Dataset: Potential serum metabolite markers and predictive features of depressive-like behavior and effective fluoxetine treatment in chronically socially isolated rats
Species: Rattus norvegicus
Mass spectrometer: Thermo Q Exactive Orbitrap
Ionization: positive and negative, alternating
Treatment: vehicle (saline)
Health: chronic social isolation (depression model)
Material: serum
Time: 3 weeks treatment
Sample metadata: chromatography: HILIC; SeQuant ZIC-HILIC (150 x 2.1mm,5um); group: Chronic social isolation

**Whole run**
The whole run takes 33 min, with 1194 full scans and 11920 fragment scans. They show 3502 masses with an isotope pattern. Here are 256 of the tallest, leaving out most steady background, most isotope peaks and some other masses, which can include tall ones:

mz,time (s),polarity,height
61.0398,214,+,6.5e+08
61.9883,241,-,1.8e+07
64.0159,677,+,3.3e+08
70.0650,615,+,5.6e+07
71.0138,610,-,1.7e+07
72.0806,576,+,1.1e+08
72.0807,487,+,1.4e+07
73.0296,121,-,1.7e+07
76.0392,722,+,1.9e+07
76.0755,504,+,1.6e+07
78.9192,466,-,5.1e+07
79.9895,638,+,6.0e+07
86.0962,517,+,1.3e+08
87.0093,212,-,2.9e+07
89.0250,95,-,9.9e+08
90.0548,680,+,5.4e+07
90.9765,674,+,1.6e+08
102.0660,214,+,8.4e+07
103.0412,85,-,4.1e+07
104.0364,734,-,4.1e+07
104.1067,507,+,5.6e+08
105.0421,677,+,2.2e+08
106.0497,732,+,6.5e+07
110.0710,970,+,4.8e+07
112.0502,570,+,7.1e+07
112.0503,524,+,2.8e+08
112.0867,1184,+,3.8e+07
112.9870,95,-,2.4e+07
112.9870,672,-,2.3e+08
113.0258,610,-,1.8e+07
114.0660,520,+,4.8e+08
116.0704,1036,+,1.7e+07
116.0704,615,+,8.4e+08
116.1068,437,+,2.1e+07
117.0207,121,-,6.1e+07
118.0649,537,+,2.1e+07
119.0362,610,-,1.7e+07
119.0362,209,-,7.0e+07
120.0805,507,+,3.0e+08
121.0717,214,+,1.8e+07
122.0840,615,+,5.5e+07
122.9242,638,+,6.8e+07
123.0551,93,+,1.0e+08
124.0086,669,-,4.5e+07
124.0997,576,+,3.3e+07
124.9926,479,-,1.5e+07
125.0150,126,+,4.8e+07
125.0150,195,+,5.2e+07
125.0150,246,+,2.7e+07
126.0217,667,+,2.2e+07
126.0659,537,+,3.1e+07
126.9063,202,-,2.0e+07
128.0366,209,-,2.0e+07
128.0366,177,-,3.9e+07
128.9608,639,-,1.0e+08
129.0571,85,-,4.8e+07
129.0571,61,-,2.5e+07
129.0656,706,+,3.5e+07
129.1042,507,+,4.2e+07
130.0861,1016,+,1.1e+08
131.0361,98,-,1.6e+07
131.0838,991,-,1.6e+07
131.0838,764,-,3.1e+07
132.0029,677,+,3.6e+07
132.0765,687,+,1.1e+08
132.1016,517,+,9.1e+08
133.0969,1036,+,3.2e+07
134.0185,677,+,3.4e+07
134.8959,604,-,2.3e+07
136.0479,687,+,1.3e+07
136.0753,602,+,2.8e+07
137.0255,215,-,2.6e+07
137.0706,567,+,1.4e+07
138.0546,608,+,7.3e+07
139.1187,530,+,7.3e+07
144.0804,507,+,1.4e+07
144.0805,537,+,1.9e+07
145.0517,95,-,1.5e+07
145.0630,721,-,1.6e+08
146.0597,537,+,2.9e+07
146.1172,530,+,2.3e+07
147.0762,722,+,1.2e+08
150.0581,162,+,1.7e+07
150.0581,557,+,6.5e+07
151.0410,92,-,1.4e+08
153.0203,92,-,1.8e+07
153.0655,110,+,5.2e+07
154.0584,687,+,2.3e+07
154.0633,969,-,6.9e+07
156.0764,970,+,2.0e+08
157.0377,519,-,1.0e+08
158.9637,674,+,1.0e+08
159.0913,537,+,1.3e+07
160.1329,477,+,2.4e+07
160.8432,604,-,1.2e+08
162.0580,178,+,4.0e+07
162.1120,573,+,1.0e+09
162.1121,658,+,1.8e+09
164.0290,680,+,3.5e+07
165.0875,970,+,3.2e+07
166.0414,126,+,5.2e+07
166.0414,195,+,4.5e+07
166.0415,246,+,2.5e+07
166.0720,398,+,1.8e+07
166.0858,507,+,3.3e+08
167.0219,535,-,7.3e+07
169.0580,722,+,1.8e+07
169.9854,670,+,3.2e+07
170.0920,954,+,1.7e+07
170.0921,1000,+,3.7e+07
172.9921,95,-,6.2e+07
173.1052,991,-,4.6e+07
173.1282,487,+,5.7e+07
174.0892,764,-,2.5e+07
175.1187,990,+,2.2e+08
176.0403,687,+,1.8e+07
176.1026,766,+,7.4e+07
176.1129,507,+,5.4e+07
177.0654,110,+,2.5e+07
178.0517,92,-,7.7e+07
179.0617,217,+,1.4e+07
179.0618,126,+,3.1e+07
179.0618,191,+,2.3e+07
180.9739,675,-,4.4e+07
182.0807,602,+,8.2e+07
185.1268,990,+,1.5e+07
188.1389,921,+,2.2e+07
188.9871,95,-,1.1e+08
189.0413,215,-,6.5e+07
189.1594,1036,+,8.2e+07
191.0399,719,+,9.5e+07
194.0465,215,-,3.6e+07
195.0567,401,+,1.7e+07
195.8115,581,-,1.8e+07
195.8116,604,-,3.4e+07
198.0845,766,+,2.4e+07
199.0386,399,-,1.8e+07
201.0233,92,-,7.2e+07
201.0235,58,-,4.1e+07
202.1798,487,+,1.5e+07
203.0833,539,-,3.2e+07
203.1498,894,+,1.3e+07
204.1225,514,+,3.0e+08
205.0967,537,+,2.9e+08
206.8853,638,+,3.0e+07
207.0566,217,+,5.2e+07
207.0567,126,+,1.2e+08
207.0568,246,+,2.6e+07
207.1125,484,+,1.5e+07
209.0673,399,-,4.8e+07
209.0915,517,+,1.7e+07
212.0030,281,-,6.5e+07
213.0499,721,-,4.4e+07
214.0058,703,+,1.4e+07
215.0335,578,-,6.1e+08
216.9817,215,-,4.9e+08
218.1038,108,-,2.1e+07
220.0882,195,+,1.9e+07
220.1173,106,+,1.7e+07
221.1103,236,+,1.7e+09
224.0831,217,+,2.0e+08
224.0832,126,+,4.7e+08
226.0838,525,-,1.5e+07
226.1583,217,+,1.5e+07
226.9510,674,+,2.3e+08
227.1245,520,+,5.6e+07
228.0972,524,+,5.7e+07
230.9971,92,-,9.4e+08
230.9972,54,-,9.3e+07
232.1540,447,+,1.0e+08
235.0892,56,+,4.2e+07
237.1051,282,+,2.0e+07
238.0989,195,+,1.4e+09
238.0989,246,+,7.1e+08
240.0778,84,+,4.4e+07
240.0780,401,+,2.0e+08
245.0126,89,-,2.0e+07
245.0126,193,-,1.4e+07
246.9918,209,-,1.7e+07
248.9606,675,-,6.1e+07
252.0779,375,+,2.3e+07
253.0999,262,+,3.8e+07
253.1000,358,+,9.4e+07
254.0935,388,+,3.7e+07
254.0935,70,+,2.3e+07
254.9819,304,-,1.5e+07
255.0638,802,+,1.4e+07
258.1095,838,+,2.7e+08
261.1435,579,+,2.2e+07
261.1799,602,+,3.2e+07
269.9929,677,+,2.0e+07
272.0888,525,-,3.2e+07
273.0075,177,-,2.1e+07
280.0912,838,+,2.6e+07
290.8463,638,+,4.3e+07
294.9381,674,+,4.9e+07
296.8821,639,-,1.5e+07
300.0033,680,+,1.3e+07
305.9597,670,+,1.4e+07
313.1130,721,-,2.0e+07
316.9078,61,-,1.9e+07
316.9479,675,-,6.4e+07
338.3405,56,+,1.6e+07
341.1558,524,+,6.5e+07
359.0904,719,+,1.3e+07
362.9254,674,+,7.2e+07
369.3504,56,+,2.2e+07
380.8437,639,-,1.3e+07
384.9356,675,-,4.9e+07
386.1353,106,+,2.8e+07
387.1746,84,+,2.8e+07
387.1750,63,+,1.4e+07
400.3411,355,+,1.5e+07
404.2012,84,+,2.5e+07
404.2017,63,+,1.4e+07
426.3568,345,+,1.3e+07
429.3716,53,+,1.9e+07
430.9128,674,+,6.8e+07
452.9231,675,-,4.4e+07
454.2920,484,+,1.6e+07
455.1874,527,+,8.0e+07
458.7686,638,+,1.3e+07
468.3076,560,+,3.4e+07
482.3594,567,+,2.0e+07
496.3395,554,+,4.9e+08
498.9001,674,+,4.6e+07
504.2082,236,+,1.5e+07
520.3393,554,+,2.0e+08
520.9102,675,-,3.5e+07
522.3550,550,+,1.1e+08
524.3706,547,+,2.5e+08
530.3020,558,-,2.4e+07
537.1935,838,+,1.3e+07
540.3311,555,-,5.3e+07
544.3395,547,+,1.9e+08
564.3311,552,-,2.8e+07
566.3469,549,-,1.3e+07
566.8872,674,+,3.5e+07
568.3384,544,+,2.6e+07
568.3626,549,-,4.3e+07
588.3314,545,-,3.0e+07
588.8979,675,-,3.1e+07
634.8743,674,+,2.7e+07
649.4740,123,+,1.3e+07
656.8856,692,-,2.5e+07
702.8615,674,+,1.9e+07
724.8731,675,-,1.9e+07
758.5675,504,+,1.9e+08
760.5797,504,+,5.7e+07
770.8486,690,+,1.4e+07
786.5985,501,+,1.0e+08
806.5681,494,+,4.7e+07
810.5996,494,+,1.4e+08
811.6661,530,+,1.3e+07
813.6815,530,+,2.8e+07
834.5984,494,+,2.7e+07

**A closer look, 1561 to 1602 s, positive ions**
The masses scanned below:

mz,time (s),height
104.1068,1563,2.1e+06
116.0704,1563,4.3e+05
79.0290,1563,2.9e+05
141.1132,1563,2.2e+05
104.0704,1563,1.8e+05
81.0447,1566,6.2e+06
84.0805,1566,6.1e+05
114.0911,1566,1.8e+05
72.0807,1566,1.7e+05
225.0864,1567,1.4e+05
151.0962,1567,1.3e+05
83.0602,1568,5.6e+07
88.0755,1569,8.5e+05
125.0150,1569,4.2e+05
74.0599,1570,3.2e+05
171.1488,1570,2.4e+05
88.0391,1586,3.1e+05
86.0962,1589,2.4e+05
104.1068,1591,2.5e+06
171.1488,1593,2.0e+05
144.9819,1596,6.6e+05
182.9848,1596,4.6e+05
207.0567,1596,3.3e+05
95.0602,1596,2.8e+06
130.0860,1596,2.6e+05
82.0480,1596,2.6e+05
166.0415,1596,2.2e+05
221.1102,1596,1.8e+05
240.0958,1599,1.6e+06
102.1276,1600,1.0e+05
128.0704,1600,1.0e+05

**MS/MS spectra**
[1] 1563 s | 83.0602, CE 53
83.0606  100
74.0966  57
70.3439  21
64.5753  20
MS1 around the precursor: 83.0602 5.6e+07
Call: Composition C4H7N2+; not identified further. A better scan would help confirm this.

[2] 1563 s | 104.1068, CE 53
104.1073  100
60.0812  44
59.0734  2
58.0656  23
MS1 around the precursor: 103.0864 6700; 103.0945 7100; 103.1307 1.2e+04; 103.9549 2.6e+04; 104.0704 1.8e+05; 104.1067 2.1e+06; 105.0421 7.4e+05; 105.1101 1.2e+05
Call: Tentatively Choline, C[N+](C)(C)CCO (C5H14NO, [M]+). Confidence 0.67. Class: Organonitrogen compounds.
Possible structures for C5H14NO [M]+ (probability):
- Choline, C[N+](C)(C)CCO: 67%
- other: 33%
Assigned peaks:
- 58.0656 C3H8N+ (C2H6O lost)
- 60.0812 C3H10N+ (C2H4O lost)
- 104.1073 C5H14NO+ (precursor)

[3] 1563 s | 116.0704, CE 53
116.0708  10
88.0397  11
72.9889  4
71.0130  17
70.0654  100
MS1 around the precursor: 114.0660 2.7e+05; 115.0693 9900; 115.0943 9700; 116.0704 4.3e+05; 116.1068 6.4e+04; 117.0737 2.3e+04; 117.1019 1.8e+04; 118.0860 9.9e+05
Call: Tentatively Proline, O=C(O)C1CCCN1 (C5H9NO2, [M+H]+). Confidence 0.59. Class: Carboxylic acids and derivatives.
Possible structures for C5H9NO2 [M+H]+ (probability):
- Proline, O=C(O)C1CCCN1: 59%
- other: 41%
Assigned peaks:
- 70.0654 C4H8N+ (CH2O2 lost)
- 71.0130 C3H3O2+ (C2H7N lost)
- 88.0397 C3H6NO2+ (C2H4 lost)
- 116.0708 C5H10NO2+ (precursor)

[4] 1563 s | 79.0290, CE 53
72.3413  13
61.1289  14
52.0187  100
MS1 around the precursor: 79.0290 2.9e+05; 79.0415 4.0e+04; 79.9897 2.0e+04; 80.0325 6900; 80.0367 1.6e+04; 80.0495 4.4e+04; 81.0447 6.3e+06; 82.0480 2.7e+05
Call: Composition C4H3N2+; not identified further. A better scan would help confirm this. Confidence 0.93.
Possible structures for C4H2N2 [M+H]+ (probability):
- fumaronitrile, N#CC=CC#N: 13%
- other: 87%
Assigned peaks:
- 52.0187 C3H2N+ (HCN lost)

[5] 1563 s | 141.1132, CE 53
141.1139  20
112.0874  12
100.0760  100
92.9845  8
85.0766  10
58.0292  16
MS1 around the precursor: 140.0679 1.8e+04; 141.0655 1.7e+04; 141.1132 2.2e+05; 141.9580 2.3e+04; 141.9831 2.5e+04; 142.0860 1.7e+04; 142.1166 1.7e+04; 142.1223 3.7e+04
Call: Best ion formula, uncertain: C6H13N4+. Some main peaks are unassigned, so the spectrum may be mixed.

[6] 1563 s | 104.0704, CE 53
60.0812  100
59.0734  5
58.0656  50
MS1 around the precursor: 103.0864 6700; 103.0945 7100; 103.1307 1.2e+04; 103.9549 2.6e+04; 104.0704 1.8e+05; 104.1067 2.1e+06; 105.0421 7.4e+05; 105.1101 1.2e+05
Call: Likely formula C4H9NO2 ([M+H]+, ion C4H10NO2+). Confidence 0.74. The spectrum may be mixed.
Assigned peaks:
- 58.0656 C3H8N+ (CH2O2 lost)
- 60.0812 C3H10N+ (CO2 lost)

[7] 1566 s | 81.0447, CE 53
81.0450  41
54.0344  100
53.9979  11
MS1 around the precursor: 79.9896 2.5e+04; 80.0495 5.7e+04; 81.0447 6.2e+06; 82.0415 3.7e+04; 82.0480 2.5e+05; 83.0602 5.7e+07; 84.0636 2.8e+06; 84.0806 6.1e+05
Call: Likely formula C4H4N2 ([M+H]+, ion C4H5N2+). Confidence 0.88.
Possible structures for C4H4N2 [M+H]+ (probability):
- Pyrimidine, c1cncnc1: 29%
- Pyridazine, c1ccnnc1: 7%
- Pyrazine, c1cnccn1: 7%
- other: 57%
Assigned peaks:
- 54.0344 C3H4N+ (HCN lost)
- 81.0450 C4H5N2+ (precursor)

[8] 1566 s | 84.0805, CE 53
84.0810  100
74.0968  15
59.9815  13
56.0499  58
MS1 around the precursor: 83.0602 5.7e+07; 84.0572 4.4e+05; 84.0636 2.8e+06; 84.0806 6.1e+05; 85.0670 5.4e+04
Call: Likely formula C5H9N ([M+H]+, ion C5H10N+). Confidence 0.77. The spectrum may be mixed.
Possible structures for C5H9N [M+H]+ (probability):
- Pentanenitrile, CCCCC#N: 33%
- 2-Methylbutyronitrile, CCC(C)C#N: 6%
- other: 61%
Assigned peaks:
- 56.0499 C3H6N+ (C2H4 lost)
- 84.0810 C5H10N+ (precursor)

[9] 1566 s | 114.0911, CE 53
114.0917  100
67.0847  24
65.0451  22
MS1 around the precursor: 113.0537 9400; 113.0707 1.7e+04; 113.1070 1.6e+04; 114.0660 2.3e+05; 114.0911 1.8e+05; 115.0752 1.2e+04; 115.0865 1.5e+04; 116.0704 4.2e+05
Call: Best ion formula, uncertain: C6H12NO+. A better scan would help confirm this. The spectrum may be mixed.

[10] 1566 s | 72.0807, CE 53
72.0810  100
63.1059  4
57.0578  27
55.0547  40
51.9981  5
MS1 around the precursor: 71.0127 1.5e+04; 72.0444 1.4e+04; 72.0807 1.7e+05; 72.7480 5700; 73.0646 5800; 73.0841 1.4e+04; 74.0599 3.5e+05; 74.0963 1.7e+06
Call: Likely formula C4H9N ([M+H]+, ion C4H10N+). Confidence 0.77.
Possible structures for C4H9N [M+H]+ (probability):
- Pyrrolidine, C1CCNC1: 16%
- N-methylprop-1-en-2-amine, C=C(C)NC: 3%
- other: 81%
Assigned peaks:
- 55.0547 C4H7+ (NH3 lost)
- 72.0810 C4H10N+ (precursor)

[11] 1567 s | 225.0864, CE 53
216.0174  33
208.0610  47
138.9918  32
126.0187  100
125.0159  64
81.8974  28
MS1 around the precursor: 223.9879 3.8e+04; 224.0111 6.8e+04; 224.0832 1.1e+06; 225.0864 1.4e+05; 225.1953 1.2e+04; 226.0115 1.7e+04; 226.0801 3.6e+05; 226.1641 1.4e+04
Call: Composition C12H15ClNO+; not identified further. The selected precursor is its M+1 isotope peak.

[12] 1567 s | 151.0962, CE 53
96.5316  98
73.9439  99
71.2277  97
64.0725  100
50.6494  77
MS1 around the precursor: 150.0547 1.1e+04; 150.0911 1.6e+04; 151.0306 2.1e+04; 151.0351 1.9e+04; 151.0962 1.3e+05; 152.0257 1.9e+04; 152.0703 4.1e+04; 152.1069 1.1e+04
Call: Best ion formula, uncertain: C6H15O4+. A better scan would help confirm this. Some main peaks are unassigned, so the spectrum may be mixed.

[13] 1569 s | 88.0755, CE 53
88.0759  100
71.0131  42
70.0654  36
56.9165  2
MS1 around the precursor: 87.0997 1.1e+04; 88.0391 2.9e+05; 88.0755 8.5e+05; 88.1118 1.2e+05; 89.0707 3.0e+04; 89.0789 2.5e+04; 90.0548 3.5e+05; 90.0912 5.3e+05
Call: Likely formula C4H9NO ([M+H]+, ion C4H10NO+).

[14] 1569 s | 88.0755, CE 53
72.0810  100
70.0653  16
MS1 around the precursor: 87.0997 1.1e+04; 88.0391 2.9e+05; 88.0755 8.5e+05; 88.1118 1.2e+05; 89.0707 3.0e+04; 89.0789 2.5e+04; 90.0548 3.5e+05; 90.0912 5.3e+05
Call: Likely formula C4H9NO ([M+H]+, ion C4H10NO+).

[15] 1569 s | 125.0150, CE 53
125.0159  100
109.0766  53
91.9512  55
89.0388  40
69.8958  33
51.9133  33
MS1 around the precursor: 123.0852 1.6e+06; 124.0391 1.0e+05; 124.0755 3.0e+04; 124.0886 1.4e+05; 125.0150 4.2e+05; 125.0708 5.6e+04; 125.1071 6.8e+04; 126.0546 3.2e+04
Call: Composition C7H6Cl+; not identified further. May be an in-source fragment.

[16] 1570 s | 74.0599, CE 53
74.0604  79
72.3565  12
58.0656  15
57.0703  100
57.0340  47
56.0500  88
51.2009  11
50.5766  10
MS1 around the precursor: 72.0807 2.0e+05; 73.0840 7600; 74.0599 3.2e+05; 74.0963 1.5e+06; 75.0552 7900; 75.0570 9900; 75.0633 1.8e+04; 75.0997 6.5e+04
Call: Likely formula C3H7NO ([M+H]+, ion C3H8NO+). The spectrum may be mixed.

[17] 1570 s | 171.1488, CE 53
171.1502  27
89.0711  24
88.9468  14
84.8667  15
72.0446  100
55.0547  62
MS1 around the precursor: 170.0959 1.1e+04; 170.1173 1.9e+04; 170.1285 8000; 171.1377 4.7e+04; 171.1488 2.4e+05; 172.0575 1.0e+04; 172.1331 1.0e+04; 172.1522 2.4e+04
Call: Likely formula C9H18N2O ([M+H]+, ion C9H19N2O+). Confidence 0.72. Class: Organic carbonic acids and derivatives.
Possible structures for C9H18N2O [M+H]+ (probability):
- 3-Cyclohexyl-1,1-dimethylurea, CN(C)C(=O)NC1CCCCC1: 26%
- 1-Cyclohexyl-3-ethylurea, CCNC(=O)NC1CCCCC1: 7%
- other: 67%
Assigned peaks:
- 55.0547 C4H7+
- 72.0446 C3H6NO+ (C6H13N lost)
- 89.0711 C3H9N2O+ (C6H10 lost)
- 171.1502 C9H19N2O+ (precursor)

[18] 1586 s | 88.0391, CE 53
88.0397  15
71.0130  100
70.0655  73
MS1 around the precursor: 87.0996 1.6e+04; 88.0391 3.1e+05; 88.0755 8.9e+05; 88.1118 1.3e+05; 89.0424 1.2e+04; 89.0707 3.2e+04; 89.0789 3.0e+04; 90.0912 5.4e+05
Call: Composition C3H6NO2+; not identified further. Confidence 1.00.
Assigned peaks:
- 71.0130 C3H3O2+ (NH3 lost)
- 88.0397 C3H6NO2+ (precursor)

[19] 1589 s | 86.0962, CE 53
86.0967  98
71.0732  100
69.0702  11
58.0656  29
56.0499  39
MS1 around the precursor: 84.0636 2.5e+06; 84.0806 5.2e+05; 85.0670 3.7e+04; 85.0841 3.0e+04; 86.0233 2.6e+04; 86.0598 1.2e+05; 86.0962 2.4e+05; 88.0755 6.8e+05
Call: Composition C5H12N+; not identified further. Confidence 1.00. Class: Organonitrogen compounds.
Assigned peaks:
- 56.0499 C3H6N+ (C2H6 lost)
- 58.0656 C3H8N+ (C2H4 lost)
- 69.0702 C5H9+ (NH3 lost)
- 86.0967 C5H12N+ (precursor)

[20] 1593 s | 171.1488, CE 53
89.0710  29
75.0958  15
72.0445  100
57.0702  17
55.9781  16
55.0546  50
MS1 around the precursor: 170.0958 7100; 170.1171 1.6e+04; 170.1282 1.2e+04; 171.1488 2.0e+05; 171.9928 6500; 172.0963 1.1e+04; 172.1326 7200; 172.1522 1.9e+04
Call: Likely formula C9H18N2O ([M+H]+, ion C9H19N2O+). Confidence 0.95.
Possible structures for C9H18N2O [M+H]+ (probability):
- 3-Cyclohexyl-1,1-dimethylurea, CN(C)C(=O)NC1CCCCC1: 10%
- N,N,4,4,6-pentamethyl-5,6-dihydro-1,3-oxazin-2-amine, CC1CC(C)(C)N=C(N(C)C)O1: 9%
- other: 81%
Assigned peaks:
- 55.0546 C4H7+
- 57.0702 C4H9+
- 72.0445 C3H6NO+ (C6H13N lost)
- 89.0710 C3H9N2O+ (C6H10 lost)

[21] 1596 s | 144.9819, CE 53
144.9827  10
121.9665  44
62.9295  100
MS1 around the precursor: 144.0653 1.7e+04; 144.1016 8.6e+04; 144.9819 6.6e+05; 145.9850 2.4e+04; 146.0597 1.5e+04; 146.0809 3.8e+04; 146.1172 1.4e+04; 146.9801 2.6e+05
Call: Reads as inorganic or metal-containing ion. Confidence 0.80.

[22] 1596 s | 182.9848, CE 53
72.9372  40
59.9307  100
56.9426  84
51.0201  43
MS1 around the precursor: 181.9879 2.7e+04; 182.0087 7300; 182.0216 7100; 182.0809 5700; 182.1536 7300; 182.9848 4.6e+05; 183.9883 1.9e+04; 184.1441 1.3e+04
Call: Reads as inorganic or metal-containing ion. Confidence 0.65.

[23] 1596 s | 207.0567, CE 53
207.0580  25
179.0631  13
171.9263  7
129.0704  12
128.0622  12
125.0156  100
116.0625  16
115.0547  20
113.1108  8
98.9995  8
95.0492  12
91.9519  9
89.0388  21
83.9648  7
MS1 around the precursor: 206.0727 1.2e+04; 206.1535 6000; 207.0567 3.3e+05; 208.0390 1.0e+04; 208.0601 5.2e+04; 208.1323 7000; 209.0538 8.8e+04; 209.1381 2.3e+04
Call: Composition C12H12ClO+; not identified further. Confidence 0.99.
Assigned peaks:
- 89.0388 C7H5+
- 95.0492 C6H7O+
- 98.9995 C5H4Cl+
- 115.0547 C9H7+ (C3H5ClO lost)
- 116.0625 C9H8+•
- 125.0156 C7H6Cl+ (C5H6O lost)
- 128.0622 C10H8+•
- 129.0704 C10H9+ (C2H3ClO lost)
- 179.0631 C11H12Cl+ (CO lost)
- 207.0580 C12H12ClO+ (precursor)

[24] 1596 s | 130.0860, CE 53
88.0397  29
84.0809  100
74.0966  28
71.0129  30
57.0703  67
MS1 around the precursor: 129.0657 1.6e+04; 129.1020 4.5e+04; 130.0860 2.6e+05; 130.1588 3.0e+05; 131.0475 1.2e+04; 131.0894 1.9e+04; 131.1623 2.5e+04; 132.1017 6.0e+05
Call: Composition C6H12NO2+; not identified further. Confidence 1.00.
Possible structures for C6H11NO2 [M+H]+ (probability):
- Pipecolic acid, O=C(O)C1CCCCN1: 10%
- other: 90%
Assigned peaks:
- 57.0703 C4H9+ (C2H3NO2 lost)
- 71.0129 C3H3O2+ (C3H9N lost)
- 74.0966 C4H12N+ (C2O2 lost)
- 84.0809 C5H10N+ (CH2O2 lost)
- 88.0397 C3H6NO2+ (C3H6 lost)

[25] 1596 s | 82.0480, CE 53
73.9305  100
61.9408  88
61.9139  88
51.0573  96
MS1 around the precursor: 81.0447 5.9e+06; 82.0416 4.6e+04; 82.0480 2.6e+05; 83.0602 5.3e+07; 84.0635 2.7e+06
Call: Best ion formula, uncertain: C4H5N2+. The selected precursor is its M+1 isotope peak.

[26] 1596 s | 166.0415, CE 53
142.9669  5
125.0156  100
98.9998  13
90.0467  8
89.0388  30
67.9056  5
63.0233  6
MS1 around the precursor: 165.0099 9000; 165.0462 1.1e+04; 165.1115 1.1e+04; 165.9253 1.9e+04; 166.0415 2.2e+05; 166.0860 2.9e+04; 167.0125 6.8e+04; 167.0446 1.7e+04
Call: Composition C9H9ClN+; not identified further. Confidence 0.99. Class: Benzene and substituted derivatives.
Assigned peaks:
- 63.0233 C5H3+
- 89.0388 C7H5+ (C2H4ClN lost)
- 98.9998 C5H4Cl+ (C4H5N lost)
- 125.0156 C7H6Cl+ (C2H3N lost)

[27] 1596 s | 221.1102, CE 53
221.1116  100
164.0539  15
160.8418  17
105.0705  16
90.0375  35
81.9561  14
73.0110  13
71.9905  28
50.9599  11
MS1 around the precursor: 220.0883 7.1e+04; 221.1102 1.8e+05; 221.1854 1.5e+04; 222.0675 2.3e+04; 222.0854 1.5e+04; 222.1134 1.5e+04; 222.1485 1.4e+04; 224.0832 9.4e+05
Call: [M+H]+ of C12H16N2S; probably Xylazine, Cc1cccc(C)c1NC1=NCCCS1 or a near isomer. Confidence 0.90. Class: Benzene and substituted derivatives.
Possible structures for C12H16N2S [M+H]+ (probability):
- Xylazine, Cc1cccc(C)c1NC1=NCCCS1: 43%
- other: 57%
Assigned peaks:
- 71.9905 C2H2NS+
- 73.0110 C3H5S+
- 90.0375 C3H8NS+
- 105.0705 C8H9+
- 164.0539 C9H10NS+ (C3H7N lost)
- 221.1116 C12H17N2S+ (precursor)

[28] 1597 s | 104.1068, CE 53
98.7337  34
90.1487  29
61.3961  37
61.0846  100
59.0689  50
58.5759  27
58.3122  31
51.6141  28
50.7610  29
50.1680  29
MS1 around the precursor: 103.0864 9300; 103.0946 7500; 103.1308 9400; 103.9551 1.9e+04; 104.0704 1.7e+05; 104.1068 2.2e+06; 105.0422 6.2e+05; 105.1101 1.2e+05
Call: Composition C5H14NO+; not identified further. A better scan would help confirm this. Some main peaks are unassigned, so the spectrum may be mixed.

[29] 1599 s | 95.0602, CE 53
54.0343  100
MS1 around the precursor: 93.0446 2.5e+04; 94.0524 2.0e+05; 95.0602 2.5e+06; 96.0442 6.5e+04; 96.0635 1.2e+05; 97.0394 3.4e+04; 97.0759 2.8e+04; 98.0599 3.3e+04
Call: Composition C5H7N2+; not identified further. Confidence 0.97.
Assigned peaks:
- 54.0343 C3H4N+ (C2H3N lost)

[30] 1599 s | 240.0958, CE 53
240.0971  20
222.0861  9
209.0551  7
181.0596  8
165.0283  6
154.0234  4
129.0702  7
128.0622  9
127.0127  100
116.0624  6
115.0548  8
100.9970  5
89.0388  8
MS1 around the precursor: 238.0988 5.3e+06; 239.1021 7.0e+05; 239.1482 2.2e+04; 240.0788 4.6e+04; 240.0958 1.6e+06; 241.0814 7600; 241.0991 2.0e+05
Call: Composition C13H17ClNO+; not identified further. The selected precursor is its M+2 isotope peak.

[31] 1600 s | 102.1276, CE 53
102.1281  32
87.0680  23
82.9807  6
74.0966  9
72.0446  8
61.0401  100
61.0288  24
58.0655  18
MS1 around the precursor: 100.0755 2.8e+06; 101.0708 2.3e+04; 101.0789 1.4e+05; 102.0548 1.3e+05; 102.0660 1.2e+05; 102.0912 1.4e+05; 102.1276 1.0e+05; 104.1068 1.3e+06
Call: Likely formula C6H15N ([M+H]+, ion C6H16N+). Some main peaks are unassigned, so the spectrum may be mixed. The spectrum may be mixed.

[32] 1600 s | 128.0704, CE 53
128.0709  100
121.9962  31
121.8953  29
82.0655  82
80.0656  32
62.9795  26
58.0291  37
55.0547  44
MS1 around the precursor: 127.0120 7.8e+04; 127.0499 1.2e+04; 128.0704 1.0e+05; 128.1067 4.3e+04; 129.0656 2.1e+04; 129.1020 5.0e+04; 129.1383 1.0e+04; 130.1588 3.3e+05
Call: Composition C6H10NO2+; not identified further. Confidence 0.95.
Possible structures for C6H9NO2 [M+H]+ (probability):
- 2,3,4,5-tetrahydropyridine-2-carboxylic acid, O=C(O)C1CCCC=N1: 22%
- 4-Methylene-proline, C=C1CNC(C(=O)O)C1: 12%
- 4-methyl-2-pyrroline-5-carboxylic acid, CC1C=CNC1C(=O)O: 10%
- other: 56%
Assigned peaks:
- 55.0547 C4H7+ (C2H3NO2 lost)
- 58.0291 C2H4NO+ (C4H6O lost)
- 82.0655 C5H8N+ (CH2O2 lost)
- 128.0709 C6H10NO2+ (precursor)

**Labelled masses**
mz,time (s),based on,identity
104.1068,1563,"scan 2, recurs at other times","tentatively Choline, C5H14NO [M]+ (perhaps background, or a peak's tail)"
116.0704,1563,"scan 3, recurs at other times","tentatively Proline, C5H9NO2 [M+H]+ (perhaps background, or a peak's tail)"
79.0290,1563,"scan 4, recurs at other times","probably C4H3N2+ (perhaps background, or a peak's tail)"
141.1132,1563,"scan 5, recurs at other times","tentatively C6H13N4+ (the spectrum may be mixed) (perhaps background, or a peak's tail)"
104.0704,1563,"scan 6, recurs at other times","probably C4H9NO2 [M+H]+ (the spectrum may be mixed) (perhaps background, or a peak's tail)"
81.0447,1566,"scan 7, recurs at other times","probably C4H4N2 [M+H]+ (perhaps background, or a peak's tail)"
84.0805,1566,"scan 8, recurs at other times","probably C5H9N [M+H]+ (the spectrum may be mixed) (perhaps background, or a peak's tail)"
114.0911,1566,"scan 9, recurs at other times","tentatively C6H12NO+ (the spectrum may be mixed) (perhaps background, or a peak's tail)"
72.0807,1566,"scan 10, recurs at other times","probably C4H9N [M+H]+ (perhaps background, or a peak's tail)"
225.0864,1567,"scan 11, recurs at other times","perhaps an isotope peak of C12H15ClNO+ (perhaps background, or a peak's tail)"
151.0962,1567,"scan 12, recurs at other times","tentatively C6H15O4+ (the spectrum may be mixed) (perhaps background, or a peak's tail)"
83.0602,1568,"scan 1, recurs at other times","probably C4H7N2+ (perhaps background, or a peak's tail)"
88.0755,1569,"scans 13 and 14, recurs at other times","probably C4H9NO [M+H]+ (perhaps background, or a peak's tail)"
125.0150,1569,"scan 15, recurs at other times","probably C7H6Cl+ (perhaps background, or a peak's tail)"
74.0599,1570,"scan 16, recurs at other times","probably C3H7NO [M+H]+ (the spectrum may be mixed) (perhaps background, or a peak's tail)"
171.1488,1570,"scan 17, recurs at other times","probably C9H18N2O [M+H]+ (perhaps background, or a peak's tail)"
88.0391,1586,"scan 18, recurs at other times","C3H6NO2+ (perhaps background, or a peak's tail)"
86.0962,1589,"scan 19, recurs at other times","C5H12N+ (perhaps background, or a peak's tail)"
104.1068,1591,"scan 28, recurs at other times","probably C5H14NO+ (the spectrum may be mixed) (perhaps background, or a peak's tail)"
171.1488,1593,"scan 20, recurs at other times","probably C9H18N2O [M+H]+ (perhaps background, or a peak's tail)"
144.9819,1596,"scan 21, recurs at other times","probably an inorganic or metal-containing ion (perhaps background, or a peak's tail)"
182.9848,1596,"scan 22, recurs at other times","probably an inorganic or metal-containing ion (perhaps background, or a peak's tail)"
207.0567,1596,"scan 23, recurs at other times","C12H12ClO+ (perhaps background, or a peak's tail)"
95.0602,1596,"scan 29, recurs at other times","C5H7N2+ (perhaps background, or a peak's tail)"
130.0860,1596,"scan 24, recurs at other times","C6H12NO2+ (perhaps background, or a peak's tail)"
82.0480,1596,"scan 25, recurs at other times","perhaps an isotope peak of C4H5N2+ (perhaps background, or a peak's tail)"
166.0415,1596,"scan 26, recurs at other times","C9H9ClN+ (perhaps background, or a peak's tail)"
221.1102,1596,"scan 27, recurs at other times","likely Xylazine or an isomer, C12H16N2S [M+H]+ (perhaps background, or a peak's tail)"
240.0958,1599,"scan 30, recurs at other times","perhaps an isotope peak of C13H17ClNO+ (perhaps background, or a peak's tail)"
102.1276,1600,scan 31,probably C6H15N [M+H]+ (the spectrum may be mixed)
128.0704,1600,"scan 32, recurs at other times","C6H10NO2+ (perhaps background, or a peak's tail)"